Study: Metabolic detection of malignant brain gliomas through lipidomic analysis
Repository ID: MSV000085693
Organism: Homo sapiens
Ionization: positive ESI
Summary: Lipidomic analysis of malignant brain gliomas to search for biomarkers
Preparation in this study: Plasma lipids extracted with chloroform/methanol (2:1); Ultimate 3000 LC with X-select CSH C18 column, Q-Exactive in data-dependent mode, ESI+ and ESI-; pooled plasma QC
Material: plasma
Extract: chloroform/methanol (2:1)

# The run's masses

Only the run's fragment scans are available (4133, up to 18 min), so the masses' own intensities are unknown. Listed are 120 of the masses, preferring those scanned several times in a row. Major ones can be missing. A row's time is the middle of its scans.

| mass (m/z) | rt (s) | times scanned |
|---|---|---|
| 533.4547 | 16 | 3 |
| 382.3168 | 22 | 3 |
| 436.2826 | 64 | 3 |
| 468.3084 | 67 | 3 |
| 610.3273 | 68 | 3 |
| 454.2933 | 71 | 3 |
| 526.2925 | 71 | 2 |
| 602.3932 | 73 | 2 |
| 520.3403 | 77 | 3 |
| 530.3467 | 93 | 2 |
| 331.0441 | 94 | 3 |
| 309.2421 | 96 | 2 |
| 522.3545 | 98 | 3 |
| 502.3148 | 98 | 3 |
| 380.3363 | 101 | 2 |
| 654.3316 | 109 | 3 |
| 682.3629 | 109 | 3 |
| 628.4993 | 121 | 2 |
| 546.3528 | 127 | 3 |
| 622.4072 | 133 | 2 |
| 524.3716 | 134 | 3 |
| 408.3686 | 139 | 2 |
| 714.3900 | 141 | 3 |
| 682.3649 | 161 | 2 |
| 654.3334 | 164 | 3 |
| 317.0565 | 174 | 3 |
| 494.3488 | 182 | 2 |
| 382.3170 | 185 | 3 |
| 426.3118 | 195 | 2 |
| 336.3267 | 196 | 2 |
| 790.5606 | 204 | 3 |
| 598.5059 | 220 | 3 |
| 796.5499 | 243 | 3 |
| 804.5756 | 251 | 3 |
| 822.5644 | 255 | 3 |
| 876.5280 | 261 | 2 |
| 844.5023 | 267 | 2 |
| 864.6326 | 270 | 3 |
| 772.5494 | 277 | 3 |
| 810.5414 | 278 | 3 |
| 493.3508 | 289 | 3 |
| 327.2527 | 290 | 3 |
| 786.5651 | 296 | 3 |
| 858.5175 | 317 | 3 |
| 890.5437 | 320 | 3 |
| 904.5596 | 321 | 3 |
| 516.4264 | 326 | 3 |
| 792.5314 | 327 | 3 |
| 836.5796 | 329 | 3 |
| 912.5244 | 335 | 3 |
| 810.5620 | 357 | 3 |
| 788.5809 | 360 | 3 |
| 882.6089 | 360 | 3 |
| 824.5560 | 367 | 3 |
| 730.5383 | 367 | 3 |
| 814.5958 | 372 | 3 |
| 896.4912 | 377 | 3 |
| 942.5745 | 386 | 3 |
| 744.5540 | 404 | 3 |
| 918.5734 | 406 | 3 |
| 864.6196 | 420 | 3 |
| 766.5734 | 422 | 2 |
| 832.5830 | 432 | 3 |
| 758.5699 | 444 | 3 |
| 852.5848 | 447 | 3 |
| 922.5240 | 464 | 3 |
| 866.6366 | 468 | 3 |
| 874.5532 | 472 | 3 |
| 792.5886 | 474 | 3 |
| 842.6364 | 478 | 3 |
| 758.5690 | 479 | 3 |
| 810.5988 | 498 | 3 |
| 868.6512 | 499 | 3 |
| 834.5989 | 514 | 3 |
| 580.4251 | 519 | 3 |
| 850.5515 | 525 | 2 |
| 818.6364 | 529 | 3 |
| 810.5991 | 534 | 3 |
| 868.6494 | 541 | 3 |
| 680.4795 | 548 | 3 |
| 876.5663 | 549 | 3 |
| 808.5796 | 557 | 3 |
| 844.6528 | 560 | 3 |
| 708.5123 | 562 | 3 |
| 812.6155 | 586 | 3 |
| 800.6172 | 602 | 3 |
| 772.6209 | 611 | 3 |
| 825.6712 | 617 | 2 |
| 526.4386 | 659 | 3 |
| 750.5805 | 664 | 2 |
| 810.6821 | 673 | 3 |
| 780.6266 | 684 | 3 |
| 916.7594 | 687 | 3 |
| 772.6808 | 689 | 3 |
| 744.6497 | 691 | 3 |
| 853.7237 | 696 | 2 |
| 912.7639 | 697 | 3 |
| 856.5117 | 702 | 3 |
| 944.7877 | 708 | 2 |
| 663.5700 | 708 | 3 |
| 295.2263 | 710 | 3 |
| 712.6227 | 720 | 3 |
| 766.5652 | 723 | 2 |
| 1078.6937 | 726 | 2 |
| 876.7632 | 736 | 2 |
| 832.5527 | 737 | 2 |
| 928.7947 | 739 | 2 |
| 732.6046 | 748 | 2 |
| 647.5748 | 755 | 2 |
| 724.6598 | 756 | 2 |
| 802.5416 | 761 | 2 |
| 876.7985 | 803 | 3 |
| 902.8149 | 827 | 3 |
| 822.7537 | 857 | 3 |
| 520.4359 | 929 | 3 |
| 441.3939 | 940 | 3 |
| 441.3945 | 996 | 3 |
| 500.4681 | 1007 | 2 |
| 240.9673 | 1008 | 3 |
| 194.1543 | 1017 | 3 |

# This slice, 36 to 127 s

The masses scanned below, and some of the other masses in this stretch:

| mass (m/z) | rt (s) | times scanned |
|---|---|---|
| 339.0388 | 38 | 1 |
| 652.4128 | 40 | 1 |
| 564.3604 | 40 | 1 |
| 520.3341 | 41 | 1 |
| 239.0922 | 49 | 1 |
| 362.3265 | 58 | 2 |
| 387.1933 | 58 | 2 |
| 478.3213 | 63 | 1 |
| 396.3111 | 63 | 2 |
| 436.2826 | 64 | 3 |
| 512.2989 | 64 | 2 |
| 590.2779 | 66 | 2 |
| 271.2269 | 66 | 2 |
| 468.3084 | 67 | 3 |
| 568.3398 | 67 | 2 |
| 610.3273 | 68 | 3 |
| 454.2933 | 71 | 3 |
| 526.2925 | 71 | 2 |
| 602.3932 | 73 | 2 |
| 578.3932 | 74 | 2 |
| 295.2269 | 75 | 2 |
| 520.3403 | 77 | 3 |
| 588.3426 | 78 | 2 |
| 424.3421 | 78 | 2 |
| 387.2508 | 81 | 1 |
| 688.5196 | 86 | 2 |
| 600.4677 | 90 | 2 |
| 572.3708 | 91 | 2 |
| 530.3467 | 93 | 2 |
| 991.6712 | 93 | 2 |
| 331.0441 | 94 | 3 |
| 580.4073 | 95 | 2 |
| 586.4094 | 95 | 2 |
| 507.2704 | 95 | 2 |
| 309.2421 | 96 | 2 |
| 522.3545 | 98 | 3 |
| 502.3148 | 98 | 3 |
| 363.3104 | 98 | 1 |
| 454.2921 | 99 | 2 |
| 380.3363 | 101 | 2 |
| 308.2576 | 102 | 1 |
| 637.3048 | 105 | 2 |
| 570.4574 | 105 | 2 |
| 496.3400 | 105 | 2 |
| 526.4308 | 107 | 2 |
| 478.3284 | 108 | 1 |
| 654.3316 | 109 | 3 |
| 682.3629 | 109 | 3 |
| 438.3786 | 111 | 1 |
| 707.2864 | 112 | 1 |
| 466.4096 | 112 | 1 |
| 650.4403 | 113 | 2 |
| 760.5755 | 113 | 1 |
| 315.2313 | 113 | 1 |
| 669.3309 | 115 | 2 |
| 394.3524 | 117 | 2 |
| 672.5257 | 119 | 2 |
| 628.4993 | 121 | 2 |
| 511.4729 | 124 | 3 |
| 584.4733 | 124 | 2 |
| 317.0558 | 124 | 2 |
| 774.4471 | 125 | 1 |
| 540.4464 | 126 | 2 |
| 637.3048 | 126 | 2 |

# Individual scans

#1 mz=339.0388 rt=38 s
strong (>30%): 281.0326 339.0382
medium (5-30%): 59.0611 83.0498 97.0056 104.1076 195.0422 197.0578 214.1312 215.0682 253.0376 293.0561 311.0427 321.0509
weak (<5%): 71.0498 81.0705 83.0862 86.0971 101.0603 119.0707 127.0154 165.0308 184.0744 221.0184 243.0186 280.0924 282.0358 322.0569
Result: Fragments with one fitting formula: 119.0707 C5H11O3+, 104.1076 C5H14NO+, 86.0971 C5H12N+, 83.0862 C6H11+, 83.0498 C5H7O+, 81.0705 C6H9+, 71.0498 C4H7O+, 59.0611 C2H7N2+. Possible markers: 104.1076 (choline).

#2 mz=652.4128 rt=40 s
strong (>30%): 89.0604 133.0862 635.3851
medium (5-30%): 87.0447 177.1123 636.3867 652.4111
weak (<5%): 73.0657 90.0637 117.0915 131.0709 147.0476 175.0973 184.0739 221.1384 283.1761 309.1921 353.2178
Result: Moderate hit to HO-PEG14-OH, OCCOCCOCCOCCOCCOCCOCCOCCOCCOCCOCCOCCOCCOCCO; C28H58O15 as [M+NH4]+. The formula is firmer than the structure.
Assigned peaks:
  73.0657: C4H9O+
  87.0447: C4H7O2+
  89.0604: C4H9O2+
  117.0915: C6H13O2+
  131.0709: C6H11O3+
  133.0862: C6H13O3+
  175.0973: C8H15O4+
  177.1123: C8H17O4+
  221.1384: C10H21O5+
  309.1921: C14H29O7+
  353.2178: C16H33O8+
  635.3851: C28H59O15+ (NH3 lost)
  652.4111: precursor

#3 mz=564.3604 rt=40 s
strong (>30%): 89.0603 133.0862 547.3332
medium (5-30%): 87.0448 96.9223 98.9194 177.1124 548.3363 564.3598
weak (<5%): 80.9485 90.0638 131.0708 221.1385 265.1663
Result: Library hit: dodecaethylene glycol; C24H50O13; [M+NH4]+; C(COCCOCCOCCOCCOCCO)OCCOCCOCCOCCOCCOCCO. Class: Organic oxygen compounds / Organooxygen compounds.
Assigned peaks:
  87.0448: C4H7O2+
  89.0603: C4H9O2+
  131.0708: C6H11O3+
  133.0862: C6H13O3+
  177.1124: C8H17O4+
  221.1385: C10H21O5+
  265.1663: C12H25O6+
  547.3332: C24H51O13+ (NH3 lost)
  564.3598: precursor

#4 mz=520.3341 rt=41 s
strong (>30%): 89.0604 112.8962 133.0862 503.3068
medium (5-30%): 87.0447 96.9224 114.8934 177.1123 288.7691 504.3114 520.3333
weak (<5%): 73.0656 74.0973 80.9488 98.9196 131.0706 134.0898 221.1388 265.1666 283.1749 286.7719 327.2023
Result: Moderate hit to undecaethylene glycol, OCCOCCOCCOCCOCCOCCOCCOCCOCCOCCOCCO; C22H46O12 as [M+NH4]+. The formula is firmer than the structure. Class: Organic oxygen compounds > Organooxygen compounds.
Assigned peaks:
  73.0656: C4H9O+
  87.0447: C4H7O2+
  89.0604: C4H9O2+
  131.0706: C6H11O3+
  133.0862: C6H13O3+
  177.1123: C8H17O4+
  221.1388: C10H21O5+
  503.3068: C22H47O12+ (NH3 lost)
  520.3333: precursor

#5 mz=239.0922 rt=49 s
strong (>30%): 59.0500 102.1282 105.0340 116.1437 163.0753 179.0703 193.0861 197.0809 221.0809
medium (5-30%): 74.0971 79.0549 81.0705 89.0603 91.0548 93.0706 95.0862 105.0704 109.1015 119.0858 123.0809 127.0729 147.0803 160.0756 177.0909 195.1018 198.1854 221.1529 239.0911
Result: Best ion formula, uncertain: C12H15O5+. Confidence 0.70.
Assigned peaks:
  59.0500: C3H7O+ (C9H8O4 lost)
  79.0549: C6H7+ (C6H8O5 lost)
  81.0705: C6H9+ (C6H6O5 lost)
  89.0603: C4H9O2+ (C8H6O3 lost)
  91.0548: C7H7+ (C5H8O5 lost)
  93.0706: C7H9+ (C5H6O5 lost)
  95.0862: C7H11+ (C5H4O5 lost)
  105.0340: C7H5O+ (C5H10O4 lost)
  105.0704: C8H9+ (C4H6O5 lost)
  109.1015: C8H13+ (C4H2O5 lost)
  119.0858: C9H11+ (C3H4O5 lost)
  123.0809: C8H11O+ (C4H4O4 lost)
  147.0803: C10H11O+ (C2H4O4 lost)
  163.0753: C10H11O2+ (C2H4O3 lost)
  177.0909: C11H13O2+ (CH2O3 lost)
  179.0703: C10H11O3+ (C2H4O2 lost)
  193.0861: C11H13O3+ (CH2O2 lost)
  195.1018: C11H15O3+ (CO2 lost)
  197.0809: C10H13O4+ (C2H2O lost)
  221.0809: C12H13O4+ (H2O lost)
  239.0911: precursor

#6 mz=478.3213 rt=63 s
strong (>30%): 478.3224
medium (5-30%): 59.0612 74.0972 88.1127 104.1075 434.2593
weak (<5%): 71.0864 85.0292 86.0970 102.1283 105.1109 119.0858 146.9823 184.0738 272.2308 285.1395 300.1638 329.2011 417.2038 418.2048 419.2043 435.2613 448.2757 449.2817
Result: C33H40N3+; most likely C33H39N3 as [M+H]+. No structure assigned. Confidence 0.79. Likely class: Benzene and substituted derivatives.
Assigned peaks:
  59.0612: C2H7N2+
  74.0972: C4H12N+
  86.0970: C5H12N+
  88.1127: C5H14N+
  102.1283: C6H16N+
  119.0858: C9H11+
  285.1395: C20H17N2+ (C13H23N lost)
  329.2011: C23H25N2+ (C10H15N lost)
  434.2593: C30H32N3+ (C3H8 lost)
  448.2757: C31H34N3+ (C2H6 lost)
  449.2817: C31H35N3+•
  478.3224: precursor
Structure candidates, most likely first:
  CCN=C1C=CC(=C(c2ccc(N(CC)CC)cc2)c2ccc(N(CC)CC)cc2)c2ccccc21 as [M+H]+, p=0.49
  cascade blue, CCNc1cc(C(=C2C=CC(=[N+](CC)CC)C=C2)c2ccc(N(CC)CC)cc2)cc2ccccc12 as [M]+, p=0.11
  not listed, p=0.40

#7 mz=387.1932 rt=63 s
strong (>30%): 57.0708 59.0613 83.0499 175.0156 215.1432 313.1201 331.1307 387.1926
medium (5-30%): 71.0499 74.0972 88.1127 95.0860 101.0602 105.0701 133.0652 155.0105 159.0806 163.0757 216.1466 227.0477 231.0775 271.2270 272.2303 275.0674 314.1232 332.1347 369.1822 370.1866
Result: C19H32O6P+; most likely C19H31O6P as [M+H]+. No structure assigned. Confidence 0.89.
Assigned peaks:
  57.0708: C4H9+
  71.0499: C4H7O+
  83.0499: C5H7O+
  95.0860: C7H11+
  101.0602: C5H9O2+
  105.0701: C8H9+
  133.0652: C9H9O+
  155.0105: C3H8O5P+
  159.0806: C11H11O+
  163.0757: C10H11O2+
  175.0156: C6H8O4P+
  215.1432: C15H19O+
  227.0477: C10H12O4P+ (C9H20O2 lost)
  271.2270: C16H31O3+ (C3HO3P lost)
  275.0674: C11H16O6P+ (C8H16 lost)
  313.1201: C15H22O5P+ (C4H10O lost)
  331.1307: C15H24O6P+ (C4H8 lost)
  369.1822: C19H30O5P+ (H2O lost)
  387.1926: precursor

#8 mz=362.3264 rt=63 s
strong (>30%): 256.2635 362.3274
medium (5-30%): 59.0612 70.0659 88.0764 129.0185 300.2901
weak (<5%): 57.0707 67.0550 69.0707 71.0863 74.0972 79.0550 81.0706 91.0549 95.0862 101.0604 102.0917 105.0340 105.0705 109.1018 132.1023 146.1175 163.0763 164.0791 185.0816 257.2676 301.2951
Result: Tentatively CCCCCCCCCCCCN(CCOCCO)CCOCCO or a related isomer (C20H43NO4, [M+H]+). Confidence 0.51. Likely class: Organonitrogen compounds.
Assigned peaks:
  57.0707: C4H9+
  67.0550: C5H7+
  69.0707: C5H9+
  70.0659: C4H8N+
  71.0863: C5H11+
  74.0972: C4H12N+
  79.0550: C6H7+
  81.0706: C6H9+
  88.0764: C4H10NO+
  91.0549: C7H7+
  95.0862: C7H11+
  101.0604: C5H9O2+
  102.0917: C5H12NO+
  105.0705: C8H9+
  109.1018: C8H13+
  132.1023: C6H14NO2+
  146.1175: C7H16NO2+
  256.2635: C16H34NO+ (C4H10O3 lost)
  300.2901: C18H38NO2+ (C2H6O2 lost)
  362.3274: precursor

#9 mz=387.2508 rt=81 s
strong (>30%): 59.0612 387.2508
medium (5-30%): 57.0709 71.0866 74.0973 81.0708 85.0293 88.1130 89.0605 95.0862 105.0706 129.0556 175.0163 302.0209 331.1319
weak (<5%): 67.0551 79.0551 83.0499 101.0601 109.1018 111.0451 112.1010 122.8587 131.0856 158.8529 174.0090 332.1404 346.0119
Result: Fragments with one fitting formula: 129.0556 C6H9O3+, 105.0706 C8H9+, 95.0862 C7H11+, 89.0605 C4H9O2+, 88.1130 C5H14N+, 85.0293 C4H5O2+, 81.0708 C6H9+, 74.0973 C4H12N+, 71.0866 C5H11+, 67.0551 C5H7+, 59.0612 C2H7N2+, 57.0709 C4H9+.

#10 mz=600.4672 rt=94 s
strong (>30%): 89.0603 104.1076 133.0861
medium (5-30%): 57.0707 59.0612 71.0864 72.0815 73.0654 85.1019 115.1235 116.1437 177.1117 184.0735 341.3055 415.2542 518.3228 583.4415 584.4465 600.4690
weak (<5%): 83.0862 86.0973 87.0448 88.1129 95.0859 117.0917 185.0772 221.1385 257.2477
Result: Ion formula C30H66NO10+; adduct and structure open. Confidence 1.00. Likely class: Organooxygen compounds.
Assigned peaks:
  57.0707: C4H9+
  71.0864: C5H11+
  73.0654: C4H9O+
  85.1019: C6H13+
  89.0603: C4H9O2+
  133.0861: C6H13O3+
  415.2542: C18H39O10+ (C12H27N lost)
  583.4415: C30H63O10+ (NH3 lost)
  600.4690: precursor

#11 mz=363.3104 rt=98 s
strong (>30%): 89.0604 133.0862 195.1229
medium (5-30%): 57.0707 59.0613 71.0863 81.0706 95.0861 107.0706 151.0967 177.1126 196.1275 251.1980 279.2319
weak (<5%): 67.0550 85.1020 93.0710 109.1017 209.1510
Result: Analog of Triethylene Glycol Monododecyl Ether (CCCCCCCCCCCCOCCOCCOCCO); mass difference +44.0262, +C2H4O. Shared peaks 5, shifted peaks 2. That gives C20H42O5 ([M+H]+). Treat the relationship as a lead only.
Assigned peaks:
  57.0707: C4H9+
  71.0863: C5H11+
  85.1020: C6H13+
  107.0706: C4H11O3+
  151.0967: C6H15O4+
  195.1229: C8H19O5+ (C12H24 lost)

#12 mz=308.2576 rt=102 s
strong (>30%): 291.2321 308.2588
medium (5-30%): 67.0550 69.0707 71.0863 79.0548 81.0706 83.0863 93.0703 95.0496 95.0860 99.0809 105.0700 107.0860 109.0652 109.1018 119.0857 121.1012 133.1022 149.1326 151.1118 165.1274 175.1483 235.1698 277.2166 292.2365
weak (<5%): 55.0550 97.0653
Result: Ion formula C19H34NO2+; adduct and structure open. Confidence 0.97.
Assigned peaks:
  55.0550: C4H7+
  67.0550: C5H7+
  69.0707: C5H9+
  71.0863: C5H11+
  79.0548: C6H7+
  81.0706: C6H9+
  83.0863: C6H11+
  93.0703: C7H9+
  95.0496: C6H7O+
  95.0860: C7H11+
  97.0653: C6H9O+
  99.0809: C6H11O+
  105.0700: C8H9+
  107.0860: C8H11+
  109.0652: C7H9O+ (C12H25NO lost)
  109.1018: C8H13+ (C11H21NO2 lost)
  119.0857: C9H11+ (C10H23NO2 lost)
  121.1012: C9H13+ (C10H21NO2 lost)
  133.1022: C10H13+ (C9H21NO2 lost)
  149.1326: C11H17+ (C8H17NO2 lost)
  151.1118: C10H15O+ (C9H19NO lost)
  165.1274: C11H17O+ (C8H17NO lost)
  175.1483: C13H19+ (C6H15NO2 lost)
  235.1698: C15H23O2+ (C4H11N lost)
  277.2166: C18H29O2+ (CH5N lost)
  291.2321: C19H31O2+ (NH3 lost)
  308.2588: precursor

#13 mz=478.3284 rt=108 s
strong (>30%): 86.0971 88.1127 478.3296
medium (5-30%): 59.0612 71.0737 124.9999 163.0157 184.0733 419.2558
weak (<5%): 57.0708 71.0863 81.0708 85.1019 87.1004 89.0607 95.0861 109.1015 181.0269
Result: [M+H-H2O]+ of LPC 16:0, C24H50NO7P. Confidence 0.91.
Assigned peaks:
  57.0708: C4H9+
  71.0863: C5H11+
  86.0971: C5H12N+
  88.1127: C5H14N+
  95.0861: C7H11+
  124.9999: C2H6O4P+
  163.0157: C5H8O4P+
  181.0269: C5H10O5P+
  419.2558: C21H40O6P+ (C3H9N lost)
  478.3296: precursor

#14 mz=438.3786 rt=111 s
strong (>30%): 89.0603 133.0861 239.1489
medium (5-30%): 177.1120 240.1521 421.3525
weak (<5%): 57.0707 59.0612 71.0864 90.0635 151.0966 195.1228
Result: C23H52NO6+; most likely C23H48O6 as [M+NH4]+. No structure assigned. Confidence 0.89. Likely class: Organooxygen compounds.
Assigned peaks:
  151.0966: C6H15O4+
  195.1228: C8H19O5+
  239.1489: C10H23O6+ (C13H29N lost)
  421.3525: C23H49O6+ (NH3 lost)
Structure candidates for C23H48O6 [M+NH4]+, most likely first:
  2-[2-[2-[2-(2-tridecoxyethoxy)ethoxy]ethoxy]ethoxy]ethanol, CCCCCCCCCCCCCOCCOCCOCCOCCOCCO, p=0.20
  CCCCCCCCCCCC(C)OCCOCCOCCOCCOCCO (in silico), p=0.11
  not listed, p=0.69

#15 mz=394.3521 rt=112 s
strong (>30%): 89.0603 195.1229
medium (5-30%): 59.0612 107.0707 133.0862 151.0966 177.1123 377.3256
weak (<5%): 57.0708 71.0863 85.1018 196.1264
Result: C21H48NO5+; most likely C21H44O5 as [M+NH4]+. No structure assigned. Confidence 0.91. Likely class: Organooxygen compounds. This scan alone may not settle the call.
Assigned peaks:
  107.0707: C4H11O3+
  151.0966: C6H15O4+
  195.1229: C8H19O5+ (C13H29N lost)
  377.3256: C21H45O5+ (NH3 lost)
Structure candidates for C21H44O5 [M+NH4]+, most likely first:
  2-[2-[2-(2-tridecoxyethoxy)ethoxy]ethoxy]ethanol, CCCCCCCCCCCCCOCCOCCOCCOCCO, p=0.12
  2-[2-[2-(2-tridecan-7-yloxyethoxy)ethoxy]ethoxy]ethanol, CCCCCCC(CCCCCC)OCCOCCOCCOCCO, p=0.06
  CCCCCCCCCCCC(C)OCCOCCOCCOCCO (in silico), p=0.04
  not listed, p=0.78

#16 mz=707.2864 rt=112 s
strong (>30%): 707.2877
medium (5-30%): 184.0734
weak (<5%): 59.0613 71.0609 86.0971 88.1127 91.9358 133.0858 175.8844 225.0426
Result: Fragments with one fitting formula: 88.1127 C5H14N+, 86.0971 C5H12N+, 71.0609 C3H7N2+, 59.0613 C2H7N2+.

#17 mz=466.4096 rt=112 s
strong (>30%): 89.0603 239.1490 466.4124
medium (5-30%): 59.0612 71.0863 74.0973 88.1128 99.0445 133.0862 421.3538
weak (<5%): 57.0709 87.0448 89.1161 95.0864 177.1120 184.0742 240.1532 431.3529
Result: Best ion formula, uncertain: C25H56NO6+. Confidence 0.89.
Assigned peaks:
  71.0863: C5H11+
  99.0445: C5H7O2+
  239.1490: C10H23O6+
  421.3538: C23H49O6+ (C2H7N lost)
  466.4124: precursor

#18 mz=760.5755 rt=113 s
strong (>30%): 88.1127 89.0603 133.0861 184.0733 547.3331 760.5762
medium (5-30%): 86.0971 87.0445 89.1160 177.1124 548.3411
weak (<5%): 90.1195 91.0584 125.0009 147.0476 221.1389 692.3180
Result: Fragments with one fitting formula: 89.0603 C4H9O2+, 88.1127 C5H14N+, 87.0445 C4H7O2+, 86.0971 C5H12N+. Possible markers: 89.0603 (polyethylene glycol unit).

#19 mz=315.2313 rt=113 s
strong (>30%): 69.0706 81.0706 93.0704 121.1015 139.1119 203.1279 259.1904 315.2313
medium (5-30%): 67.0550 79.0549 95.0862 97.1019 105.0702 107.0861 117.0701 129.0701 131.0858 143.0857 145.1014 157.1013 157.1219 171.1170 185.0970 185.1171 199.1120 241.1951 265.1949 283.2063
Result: C21H31O2+; most likely C21H30O2 as [M+H]+. No structure assigned. Confidence 0.76.
Assigned peaks:
  67.0550: C5H7+
  69.0706: C5H9+
  79.0549: C6H7+
  81.0706: C6H9+
  93.0704: C7H9+
  95.0862: C7H11+
  97.1019: C7H13+
  105.0702: C8H9+
  107.0861: C8H11+
  117.0701: C9H9+ (C12H22O2 lost)
  121.1015: C9H13+ (C12H18O2 lost)
  129.0701: C10H9+ (C11H22O2 lost)
  131.0858: C10H11+ (C11H20O2 lost)
  139.1119: C9H15O+ (C12H16O lost)
  143.0857: C11H11+ (C10H20O2 lost)
  145.1014: C11H13+ (C10H18O2 lost)
  157.1013: C12H13+ (C9H18O2 lost)
  171.1170: C13H15+ (C8H16O2 lost)
  185.0970: C13H13O+ (C8H18O lost)
  199.1120: C14H15O+ (C7H16O lost)
  241.1951: C18H25+ (C3H6O2 lost)
  265.1949: C20H25+
  283.2063: C20H27O+ (CH4O lost)
  315.2313: precursor
Structure candidates for C21H30O2 [M+H]+, most likely first:
  Methyl dehydroabietate, COC(=O)C1(C)CCCC2(C)c3ccc(C(C)C)cc3CCC12, p=0.40
  not listed, p=0.60

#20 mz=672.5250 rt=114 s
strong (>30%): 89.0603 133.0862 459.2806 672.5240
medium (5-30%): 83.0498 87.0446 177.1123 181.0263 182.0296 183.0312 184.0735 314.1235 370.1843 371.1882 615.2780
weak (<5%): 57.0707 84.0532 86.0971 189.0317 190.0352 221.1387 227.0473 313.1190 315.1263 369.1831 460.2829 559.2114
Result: Best ion formula, uncertain: C34H74NO11+. This scan alone may not settle the call. Confidence 0.70.
Assigned peaks:
  83.0498: C5H7O+
  87.0446: C4H7O2+
  89.0603: C4H9O2+
  133.0862: C6H13O3+
  177.1123: C8H17O4+
  221.1387: C10H21O5+
  459.2806: C20H43O11+
  672.5240: precursor
Structure candidates for C34H70O11 [M+NH4]+, most likely first:
  CCCCCCCCCCCCCCOCCOCCOCCOCCOCCOCCOCCOCCOCCOCCO, p=0.20
  not listed, p=0.80

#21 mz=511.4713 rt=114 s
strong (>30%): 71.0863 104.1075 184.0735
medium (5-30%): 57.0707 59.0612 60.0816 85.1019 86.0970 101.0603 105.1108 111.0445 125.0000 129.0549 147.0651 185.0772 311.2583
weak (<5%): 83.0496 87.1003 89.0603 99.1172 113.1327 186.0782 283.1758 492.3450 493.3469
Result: Fragments with one fitting formula: 104.1075 C5H14NO+, 86.0970 C5H12N+, 85.1019 C6H13+, 71.0863 C5H11+, 60.0816 C3H10N+, 59.0612 C2H7N2+, 57.0707 C4H9+. Possible markers: 104.1075 (choline).

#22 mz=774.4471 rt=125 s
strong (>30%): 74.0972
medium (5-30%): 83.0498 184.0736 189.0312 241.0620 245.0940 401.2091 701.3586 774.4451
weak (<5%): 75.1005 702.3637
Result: Fragments with one fitting formula: 83.0498 C5H7O+, 74.0972 C4H12N+.

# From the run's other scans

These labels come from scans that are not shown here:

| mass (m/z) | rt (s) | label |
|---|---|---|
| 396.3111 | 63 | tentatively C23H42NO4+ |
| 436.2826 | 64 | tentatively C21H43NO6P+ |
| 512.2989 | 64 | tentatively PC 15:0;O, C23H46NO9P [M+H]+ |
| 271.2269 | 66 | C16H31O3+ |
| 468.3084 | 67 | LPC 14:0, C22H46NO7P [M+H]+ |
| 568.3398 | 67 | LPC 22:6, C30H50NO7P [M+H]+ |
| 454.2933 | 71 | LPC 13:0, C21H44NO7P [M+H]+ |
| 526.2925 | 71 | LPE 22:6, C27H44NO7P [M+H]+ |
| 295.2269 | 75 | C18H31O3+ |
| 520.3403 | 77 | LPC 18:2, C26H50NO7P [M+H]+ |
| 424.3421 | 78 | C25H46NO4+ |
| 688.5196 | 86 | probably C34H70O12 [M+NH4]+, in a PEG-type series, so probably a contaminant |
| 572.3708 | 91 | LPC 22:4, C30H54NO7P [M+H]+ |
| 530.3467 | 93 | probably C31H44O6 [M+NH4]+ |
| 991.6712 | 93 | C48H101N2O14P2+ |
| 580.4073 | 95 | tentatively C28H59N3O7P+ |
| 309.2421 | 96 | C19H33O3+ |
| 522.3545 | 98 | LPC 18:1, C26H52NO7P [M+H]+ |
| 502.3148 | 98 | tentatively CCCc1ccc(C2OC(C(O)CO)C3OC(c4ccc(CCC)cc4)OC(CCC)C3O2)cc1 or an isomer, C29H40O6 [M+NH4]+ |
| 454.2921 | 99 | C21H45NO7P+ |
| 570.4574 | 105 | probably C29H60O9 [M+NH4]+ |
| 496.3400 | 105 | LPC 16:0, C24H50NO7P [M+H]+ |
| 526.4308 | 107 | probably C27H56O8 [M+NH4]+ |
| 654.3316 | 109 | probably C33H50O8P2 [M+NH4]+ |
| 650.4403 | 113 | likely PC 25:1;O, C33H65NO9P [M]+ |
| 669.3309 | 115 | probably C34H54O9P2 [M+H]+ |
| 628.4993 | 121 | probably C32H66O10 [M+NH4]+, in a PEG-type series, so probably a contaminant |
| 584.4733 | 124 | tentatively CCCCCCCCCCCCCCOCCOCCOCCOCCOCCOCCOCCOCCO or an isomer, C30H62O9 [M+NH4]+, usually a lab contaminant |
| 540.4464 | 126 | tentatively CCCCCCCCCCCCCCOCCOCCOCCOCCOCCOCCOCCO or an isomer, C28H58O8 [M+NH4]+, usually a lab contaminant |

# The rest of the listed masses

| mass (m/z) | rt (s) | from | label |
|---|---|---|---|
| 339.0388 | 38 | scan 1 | unknown |
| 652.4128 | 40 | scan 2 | tentatively HO-PEG14-OH or an isomer, C28H58O15 [M+NH4]+, usually a lab contaminant |
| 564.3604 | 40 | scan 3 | putatively dodecaethylene glycol, C24H50O13 [M+NH4]+, usually a lab contaminant |
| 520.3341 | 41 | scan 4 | tentatively undecaethylene glycol or an isomer, C22H46O12 [M+NH4]+, usually a lab contaminant |
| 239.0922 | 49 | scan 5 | tentatively C12H15O5+ |
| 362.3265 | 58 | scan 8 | tentatively CCCCCCCCCCCCN(CCOCCO)CCOCCO or an isomer, C20H43NO4 [M+H]+, usually a lab contaminant |
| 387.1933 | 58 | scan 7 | probably C19H31O6P [M+H]+ |
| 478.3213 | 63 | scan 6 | probably C33H39N3 [M+H]+ |
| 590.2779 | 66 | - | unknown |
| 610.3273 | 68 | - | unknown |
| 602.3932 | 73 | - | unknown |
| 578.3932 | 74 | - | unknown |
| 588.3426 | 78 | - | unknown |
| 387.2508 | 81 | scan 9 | unknown |
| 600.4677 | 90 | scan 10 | C30H66NO10+, in a PEG-type series, so probably a contaminant |
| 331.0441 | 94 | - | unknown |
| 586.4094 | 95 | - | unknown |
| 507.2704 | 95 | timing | probably [M+Na]+ of the molecule that gives 502.3148 (C29H40O6) |
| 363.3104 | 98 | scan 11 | probably C20H42O5 [M+H]+ |
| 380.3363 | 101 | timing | probably [M+NH4]+ of the molecule that gives 363.3104 (C20H42O5) |
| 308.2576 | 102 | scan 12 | C19H34NO2+ |
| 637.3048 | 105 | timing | probably [M+H]+ of the molecule that gives 654.3316 (C33H50O8P2) |
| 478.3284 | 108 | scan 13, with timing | probably [M+H-H2O]+ of the molecule that gives 496.3400 (LPC 16:0) |
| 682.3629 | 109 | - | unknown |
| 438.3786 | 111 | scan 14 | probably C23H48O6 [M+NH4]+ |
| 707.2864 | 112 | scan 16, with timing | probably [M+K]+ of the molecule that gives 669.3309 (C34H54O9P2) |
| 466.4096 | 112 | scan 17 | tentatively C25H56NO6+ |
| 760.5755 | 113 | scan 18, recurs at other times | unknown (perhaps background, or a peak's tail) |
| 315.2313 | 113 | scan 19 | probably C21H30O2 [M+H]+ |
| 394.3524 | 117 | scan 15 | probably C21H44O5 [M+NH4]+ |
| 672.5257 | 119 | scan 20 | tentatively C34H74NO11+, in a PEG-type series, so probably a contaminant |
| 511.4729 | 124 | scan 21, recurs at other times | unknown (perhaps background, or a peak's tail) |
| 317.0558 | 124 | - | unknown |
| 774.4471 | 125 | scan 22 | unknown |
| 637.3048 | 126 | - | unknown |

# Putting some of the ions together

- At 98 s, 2 masses probably come from one molecule, tentatively CCCc1ccc(C2OC(C(O)CO)C3OC(c4ccc(CCC)cc4)OC(CCC)C3O2)cc1 or an isomer (C29H40O6): 502.3148 [M+NH4]+ and 507.2704 [M+Na]+.
- At 98 s, 2 masses probably come from one molecule, C20H42O5: 363.3104 [M+H]+ and 380.3363 [M+NH4]+.
- At 105 s, 2 masses probably come from one molecule, LPC 16:0 (C24H50NO7P): 496.3400 [M+H]+ and 478.3284 [M+H-H2O]+.
- At 109 s, 2 masses probably come from one molecule, C33H50O8P2: 654.3316 [M+NH4]+ and 637.3048 [M+H]+.
- At 115 s, 2 masses probably come from one molecule, C34H54O9P2: 669.3309 [M+H]+ and 707.2864 [M+K]+.